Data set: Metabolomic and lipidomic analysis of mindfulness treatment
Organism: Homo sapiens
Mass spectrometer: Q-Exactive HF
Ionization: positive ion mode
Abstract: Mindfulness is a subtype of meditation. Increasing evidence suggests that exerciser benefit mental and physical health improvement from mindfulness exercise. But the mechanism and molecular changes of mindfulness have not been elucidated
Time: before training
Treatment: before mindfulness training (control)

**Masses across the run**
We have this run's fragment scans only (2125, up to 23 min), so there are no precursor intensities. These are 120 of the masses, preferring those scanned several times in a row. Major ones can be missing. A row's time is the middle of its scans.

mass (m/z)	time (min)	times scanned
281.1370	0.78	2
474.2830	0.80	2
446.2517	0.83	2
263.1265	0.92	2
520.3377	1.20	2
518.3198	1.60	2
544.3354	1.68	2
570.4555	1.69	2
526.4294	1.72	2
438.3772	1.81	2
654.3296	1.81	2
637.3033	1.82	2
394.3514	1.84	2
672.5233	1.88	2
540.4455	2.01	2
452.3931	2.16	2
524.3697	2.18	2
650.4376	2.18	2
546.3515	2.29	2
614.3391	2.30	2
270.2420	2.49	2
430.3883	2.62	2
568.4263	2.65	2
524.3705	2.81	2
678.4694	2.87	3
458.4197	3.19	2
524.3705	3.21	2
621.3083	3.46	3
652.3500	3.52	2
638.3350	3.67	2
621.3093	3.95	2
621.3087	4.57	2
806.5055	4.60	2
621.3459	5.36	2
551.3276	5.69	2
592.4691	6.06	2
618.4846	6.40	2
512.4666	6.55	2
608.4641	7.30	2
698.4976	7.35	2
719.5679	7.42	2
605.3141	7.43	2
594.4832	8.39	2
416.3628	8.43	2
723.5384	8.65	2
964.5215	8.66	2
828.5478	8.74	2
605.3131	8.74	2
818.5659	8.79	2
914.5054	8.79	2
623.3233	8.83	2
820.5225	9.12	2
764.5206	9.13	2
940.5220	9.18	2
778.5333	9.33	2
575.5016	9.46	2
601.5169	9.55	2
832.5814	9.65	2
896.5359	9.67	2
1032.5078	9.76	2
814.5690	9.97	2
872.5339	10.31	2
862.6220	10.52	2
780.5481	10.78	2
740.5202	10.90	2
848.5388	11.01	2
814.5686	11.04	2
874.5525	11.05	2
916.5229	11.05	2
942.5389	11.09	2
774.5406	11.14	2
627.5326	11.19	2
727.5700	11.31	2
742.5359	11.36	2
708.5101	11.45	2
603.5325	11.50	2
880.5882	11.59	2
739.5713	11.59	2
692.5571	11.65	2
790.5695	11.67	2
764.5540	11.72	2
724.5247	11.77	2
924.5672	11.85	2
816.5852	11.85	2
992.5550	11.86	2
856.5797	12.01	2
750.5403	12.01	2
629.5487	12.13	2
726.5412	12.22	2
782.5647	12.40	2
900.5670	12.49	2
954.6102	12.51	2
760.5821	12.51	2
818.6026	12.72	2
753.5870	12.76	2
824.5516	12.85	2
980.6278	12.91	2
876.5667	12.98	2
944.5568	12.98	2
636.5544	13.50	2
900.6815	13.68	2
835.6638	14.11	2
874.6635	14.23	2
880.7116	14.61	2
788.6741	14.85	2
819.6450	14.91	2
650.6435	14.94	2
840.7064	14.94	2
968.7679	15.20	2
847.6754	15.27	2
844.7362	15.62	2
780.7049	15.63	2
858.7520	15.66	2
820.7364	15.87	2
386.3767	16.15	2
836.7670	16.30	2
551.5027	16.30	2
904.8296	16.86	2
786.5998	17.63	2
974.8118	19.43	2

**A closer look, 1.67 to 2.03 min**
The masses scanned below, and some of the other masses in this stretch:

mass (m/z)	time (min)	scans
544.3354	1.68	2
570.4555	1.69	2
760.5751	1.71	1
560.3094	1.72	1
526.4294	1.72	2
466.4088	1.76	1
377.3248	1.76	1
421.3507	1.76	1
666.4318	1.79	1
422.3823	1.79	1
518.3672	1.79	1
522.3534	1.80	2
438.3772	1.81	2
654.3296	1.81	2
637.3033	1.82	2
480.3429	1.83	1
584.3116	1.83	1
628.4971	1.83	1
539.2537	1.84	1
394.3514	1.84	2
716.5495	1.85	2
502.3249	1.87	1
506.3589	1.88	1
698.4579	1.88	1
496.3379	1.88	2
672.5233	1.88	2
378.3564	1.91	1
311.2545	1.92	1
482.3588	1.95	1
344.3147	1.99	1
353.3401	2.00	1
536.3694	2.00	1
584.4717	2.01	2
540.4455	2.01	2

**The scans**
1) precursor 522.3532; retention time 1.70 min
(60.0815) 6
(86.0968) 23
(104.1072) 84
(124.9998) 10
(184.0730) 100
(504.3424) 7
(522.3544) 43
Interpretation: Lipid: LPC 18:1 (C26H52NO7P, [M+H]+).
Annotated peaks: 60.0815 = C3H10N+; 86.0968 = C5H12N+; 104.1072 = C5H14NO+; 124.9998 = C2H6O4P+; 184.0730 = C5H15NO4P+; 522.3544 = C26H53NO7P+ precursor

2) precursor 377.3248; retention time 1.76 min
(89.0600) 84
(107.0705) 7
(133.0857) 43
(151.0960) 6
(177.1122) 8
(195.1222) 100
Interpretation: C21H45O5+; most likely C21H44O5 as [M+H]+. No structure assigned.
Candidates for C21H44O5 [M+H]+, with the chance of each: 2-[2-[2-(2-tridecoxyethoxy)ethoxy]ethoxy]ethanol, CCCCCCCCCCCCCOCCOCCOCCOCCO, p=46%; 2-[2-[2-[2-(11-methyldodecoxy)ethoxy]ethoxy]ethoxy]ethanol, CC(C)CCCCCCCCCCOCCOCCOCCOCCO, p=3%; something else, p=51%
Annotated peaks: 107.0705 = C4H11O3+; 151.0960 = C6H15O4+; 195.1222 = C8H19O5+

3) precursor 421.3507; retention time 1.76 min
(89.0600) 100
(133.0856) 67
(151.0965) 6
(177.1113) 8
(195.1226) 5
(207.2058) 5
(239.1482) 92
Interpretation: C23H49O6+; most likely C23H48O6 as [M+H]+. No structure assigned.
Candidates for C23H48O6 [M+H]+, with the chance of each: 2-[2-[2-[2-(2-tridecoxyethoxy)ethoxy]ethoxy]ethoxy]ethanol, CCCCCCCCCCCCCOCCOCCOCCOCCOCCO, p=46%; CC(C)CC(C)CC(C)CC(C)COCCOCCOCCOCCOCCO, p=4%; CC(C)CC(C)CCCC(C)CCOCCOCCOCCOCCOCCO, p=3%; something else, p=47%
Annotated peaks: 151.0965 = C6H15O4+; 195.1226 = C8H19O5+

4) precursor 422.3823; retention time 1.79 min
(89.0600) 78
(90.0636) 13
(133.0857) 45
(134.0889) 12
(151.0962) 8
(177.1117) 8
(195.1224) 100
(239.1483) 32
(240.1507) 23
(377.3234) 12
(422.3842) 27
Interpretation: C23H52NO5+; most likely C23H48O5 as [M+NH4]+. No structure assigned.
Candidates for C23H48O5 [M+NH4]+, with the chance of each: 2-[2-[2-(2-pentadecoxyethoxy)ethoxy]ethoxy]ethanol, CCCCCCCCCCCCCCCOCCOCCOCCOCCO, p=48%; something else, p=52%
Annotated peaks: 151.0962 = C6H15O4+; 195.1224 = C8H19O5+; 422.3842 = C23H52NO5+ precursor

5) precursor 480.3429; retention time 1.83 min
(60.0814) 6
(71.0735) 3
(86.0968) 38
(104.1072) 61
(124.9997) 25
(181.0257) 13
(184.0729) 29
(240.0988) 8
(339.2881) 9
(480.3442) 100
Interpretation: Composition C24H51NO6P+; not identified further. Class: Glycerophospholipids.
Annotated peaks: 60.0814 = C3H10N+; 86.0968 = C5H12N+; 104.1072 = C5H14NO+; 124.9997 = C2H6O4P+; 181.0257 = C5H10O5P+; 184.0729 = C5H15NO4P+; 480.3442 = C24H51NO6P+ precursor

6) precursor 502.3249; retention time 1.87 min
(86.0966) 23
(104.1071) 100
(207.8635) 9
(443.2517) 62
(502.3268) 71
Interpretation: C24H50NNaO6P+; most likely C24H50NO6P as [M+Na]+. No structure assigned.
Annotated peaks: 86.0966 = C5H12N+; 104.1071 = C5H14NO+; 502.3268 = C24H50NNaO6P+ precursor

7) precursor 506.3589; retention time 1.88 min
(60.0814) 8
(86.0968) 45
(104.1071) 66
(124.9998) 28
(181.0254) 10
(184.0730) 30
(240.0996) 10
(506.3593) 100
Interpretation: C26H53NO6P+; most likely C26H52NO6P as [M+H]+. No structure assigned.
Annotated peaks: 60.0814 = C3H10N+; 86.0968 = C5H12N+; 104.1071 = C5H14NO+; 124.9998 = C2H6O4P+; 181.0254 = C5H10O5P+; 184.0730 = C5H15NO4P+; 240.0996 = C8H19NO5P+; 506.3593 = C26H53NO6P+ precursor

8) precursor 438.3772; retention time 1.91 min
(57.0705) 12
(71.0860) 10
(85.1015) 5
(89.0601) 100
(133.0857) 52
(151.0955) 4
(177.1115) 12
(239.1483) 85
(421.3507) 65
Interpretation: Elutes with scan 3, and together they fit one molecule, C23H48O6, as [M+H]+ there and [M+NH4]+ here. The ion is then C23H52NO6+.
Annotated peaks: 57.0705 = C4H9+; 71.0860 = C5H11+; 85.1015 = C6H13+

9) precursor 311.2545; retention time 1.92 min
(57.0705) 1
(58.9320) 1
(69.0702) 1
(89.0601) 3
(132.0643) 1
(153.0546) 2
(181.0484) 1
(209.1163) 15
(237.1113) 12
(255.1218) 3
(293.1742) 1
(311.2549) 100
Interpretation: Fragments with one fitting formula: 89.0601 C4H9O2+, 69.0702 C5H9+, 57.0705 C4H9+. Often a marker: 89.0601 (polyethylene glycol unit); isomers are possible.

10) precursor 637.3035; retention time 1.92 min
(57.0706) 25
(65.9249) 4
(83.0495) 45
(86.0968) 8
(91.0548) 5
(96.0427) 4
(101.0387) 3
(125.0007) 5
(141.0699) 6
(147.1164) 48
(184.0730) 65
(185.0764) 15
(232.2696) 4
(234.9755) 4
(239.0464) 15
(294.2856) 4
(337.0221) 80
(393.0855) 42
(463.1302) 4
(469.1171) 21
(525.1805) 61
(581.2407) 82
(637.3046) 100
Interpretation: Fragments with one fitting formula: 147.1164 C11H15+, 141.0699 C11H9+, 91.0548 C7H7+, 86.0968 C5H12N+, 83.0495 C5H7O+, 57.0706 C4H9+.

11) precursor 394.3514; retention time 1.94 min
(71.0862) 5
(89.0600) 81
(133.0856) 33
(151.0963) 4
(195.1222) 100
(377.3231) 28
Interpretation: C21H48NO5+; most likely C21H44O5 as [M+NH4]+. No structure assigned.
Candidates for C21H44O5 [M+NH4]+, with the chance of each: 2-[2-[2-(2-tridecoxyethoxy)ethoxy]ethoxy]ethanol, CCCCCCCCCCCCCOCCOCCOCCOCCO, p=13%; 2-[2-[2-(2-tridecan-7-yloxyethoxy)ethoxy]ethoxy]ethanol, CCCCCCC(CCCCCC)OCCOCCOCCOCCO, p=6%; CCCCCCCCCCCC(C)OCCOCCOCCOCCO (in silico), p=4%; something else, p=77%
Annotated peaks: 71.0862 = C5H11+; 151.0963 = C6H15O4+; 195.1222 = C8H19O5+

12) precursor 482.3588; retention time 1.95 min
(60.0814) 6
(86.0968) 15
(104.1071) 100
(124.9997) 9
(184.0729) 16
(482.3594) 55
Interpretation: C24H52NO6P, seen as [M+H]+: LPC O-16:0. The spectrum gives chain length, not branching or attachment site.
Annotated peaks: 60.0814 = C3H10N+; 86.0968 = C5H12N+; 104.1071 = C5H14NO+; 124.9997 = C2H6O4P+; 184.0729 = C5H15NO4P+; 482.3594 = C24H53NO6P+ precursor

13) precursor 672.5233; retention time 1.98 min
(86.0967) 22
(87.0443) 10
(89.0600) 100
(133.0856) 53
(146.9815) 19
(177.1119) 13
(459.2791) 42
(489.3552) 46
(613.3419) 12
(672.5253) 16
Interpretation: Composition C34H74NO11+; not identified further.
Annotated peaks: 87.0443 = C4H7O2+; 89.0600 = C4H9O2+; 133.0856 = C6H13O3+; 177.1119 = C8H17O4+; 459.2791 = C20H43O11+; 672.5253 = C34H74NO11+ precursor

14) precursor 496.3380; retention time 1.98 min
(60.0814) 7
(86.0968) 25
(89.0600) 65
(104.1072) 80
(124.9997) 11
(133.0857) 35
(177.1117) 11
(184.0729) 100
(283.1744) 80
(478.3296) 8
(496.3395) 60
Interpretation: LPC 16:0, C24H50NO7P, [M+H]+; lysophosphatidylcholine by its class-specific fragments.
Annotated peaks: 60.0814 = C3H10N+; 86.0968 = C5H12N+; 104.1072 = C5H14NO+; 124.9997 = C2H6O4P+; 184.0729 = C5H15NO4P+; 478.3296 = C24H49NO6P+; 496.3395 = C24H51NO7P+ precursor

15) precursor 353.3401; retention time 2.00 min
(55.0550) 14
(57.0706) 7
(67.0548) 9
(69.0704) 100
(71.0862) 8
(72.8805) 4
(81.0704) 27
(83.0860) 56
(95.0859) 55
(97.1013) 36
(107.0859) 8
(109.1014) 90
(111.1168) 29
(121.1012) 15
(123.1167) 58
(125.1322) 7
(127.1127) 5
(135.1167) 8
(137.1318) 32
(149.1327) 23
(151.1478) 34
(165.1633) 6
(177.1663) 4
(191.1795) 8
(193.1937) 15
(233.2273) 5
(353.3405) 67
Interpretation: C23H45O2+; most likely C23H44O2 as [M+H]+. No structure assigned.
Annotated peaks: 55.0550 = C4H7+; 57.0706 = C4H9+; 67.0548 = C5H7+; 69.0704 = C5H9+; 71.0862 = C5H11+; 81.0704 = C6H9+; 83.0860 = C6H11+; 95.0859 = C7H11+; 97.1013 = C7H13+; 107.0859 = C8H11+; 109.1014 = C8H13+; 111.1168 = C8H15+; 121.1012 = C9H13+; 123.1167 = C9H15+; 125.1322 = C9H17+; 127.1127 = C8H15O+; 135.1167 = C10H15+; 137.1318 = C10H17+; 149.1327 = C11H17+; 151.1478 = C11H19+; 165.1633 = C12H21+; 191.1795 = C14H23+; 353.3405 = C23H45O2+ precursor

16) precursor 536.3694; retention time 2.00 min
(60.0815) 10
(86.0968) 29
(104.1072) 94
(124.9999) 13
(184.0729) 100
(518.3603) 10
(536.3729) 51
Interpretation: Lipid: LPC 19:1 (C27H54NO7P, [M+H]+).
Annotated peaks: 60.0815 = C3H10N+; 86.0968 = C5H12N+; 104.1072 = C5H14NO+; 124.9999 = C2H6O4P+; 184.0729 = C5H15NO4P+; 518.3603 = C27H53NO6P+; 536.3729 = C27H55NO7P+ precursor

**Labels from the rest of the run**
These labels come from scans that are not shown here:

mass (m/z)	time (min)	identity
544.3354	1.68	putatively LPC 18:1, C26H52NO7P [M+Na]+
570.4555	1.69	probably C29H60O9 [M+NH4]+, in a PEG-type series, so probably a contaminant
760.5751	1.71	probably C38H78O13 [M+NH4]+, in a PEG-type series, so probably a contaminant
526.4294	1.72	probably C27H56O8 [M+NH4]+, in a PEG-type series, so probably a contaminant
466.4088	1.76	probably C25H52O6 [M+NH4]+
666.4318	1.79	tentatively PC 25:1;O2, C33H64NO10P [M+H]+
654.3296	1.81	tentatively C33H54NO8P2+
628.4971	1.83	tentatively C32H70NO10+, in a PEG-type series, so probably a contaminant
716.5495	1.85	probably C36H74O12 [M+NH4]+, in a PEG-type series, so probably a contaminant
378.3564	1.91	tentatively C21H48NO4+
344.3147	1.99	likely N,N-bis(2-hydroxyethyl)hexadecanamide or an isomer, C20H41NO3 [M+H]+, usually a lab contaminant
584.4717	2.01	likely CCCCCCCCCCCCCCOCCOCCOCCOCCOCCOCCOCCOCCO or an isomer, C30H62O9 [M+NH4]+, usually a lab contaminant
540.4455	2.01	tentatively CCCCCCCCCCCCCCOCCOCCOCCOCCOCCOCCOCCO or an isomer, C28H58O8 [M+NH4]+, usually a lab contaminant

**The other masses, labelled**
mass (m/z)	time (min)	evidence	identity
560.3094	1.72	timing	probably [M+K]+ of the molecule that gives 544.3354 (putatively LPC 18:1)
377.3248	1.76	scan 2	probably C21H44O5 [M+H]+
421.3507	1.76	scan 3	probably C23H48O6 [M+H]+
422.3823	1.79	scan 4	probably C23H48O5 [M+NH4]+
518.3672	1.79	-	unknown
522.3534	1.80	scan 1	LPC 18:1, C26H52NO7P [M+H]+
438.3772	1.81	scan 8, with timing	probably [M+NH4]+ of the molecule that gives 421.3507 (C23H48O6)
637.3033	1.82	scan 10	unknown
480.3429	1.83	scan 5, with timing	probably [M+H]+ of the molecule that gives 502.3249 (C24H50NO6P)
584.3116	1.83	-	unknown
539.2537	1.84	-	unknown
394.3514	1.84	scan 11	probably C21H44O5 [M+NH4]+, in a PEG-type series, so probably a contaminant
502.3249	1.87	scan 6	probably C24H50NO6P [M+Na]+
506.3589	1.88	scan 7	probably C26H52NO6P [M+H]+
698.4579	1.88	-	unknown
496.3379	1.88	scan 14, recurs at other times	LPC 16:0, C24H50NO7P [M+H]+ (perhaps background, or a peak's tail)
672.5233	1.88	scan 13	C34H74NO11+, in a PEG-type series, so probably a contaminant
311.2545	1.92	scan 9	unknown
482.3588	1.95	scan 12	putatively LPC O-16:0, C24H52NO6P [M+H]+
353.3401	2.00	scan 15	probably C23H44O2 [M+H]+
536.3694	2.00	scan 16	LPC 19:1, C27H54NO7P [M+H]+

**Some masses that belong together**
- At 1.68 min, 2 masses probably come from one molecule, putatively LPC 18:1 (C26H52NO7P): 544.3354 [M+Na]+ and 560.3094 [M+K]+.
- At 1.76 min, 2 masses probably come from one molecule, C23H48O6: 421.3507 [M+H]+ and 438.3772 [M+NH4]+.
- At 1.87 min, 2 masses probably come from one molecule, C24H50NO6P: 502.3249 [M+Na]+ and 480.3429 [M+H]+.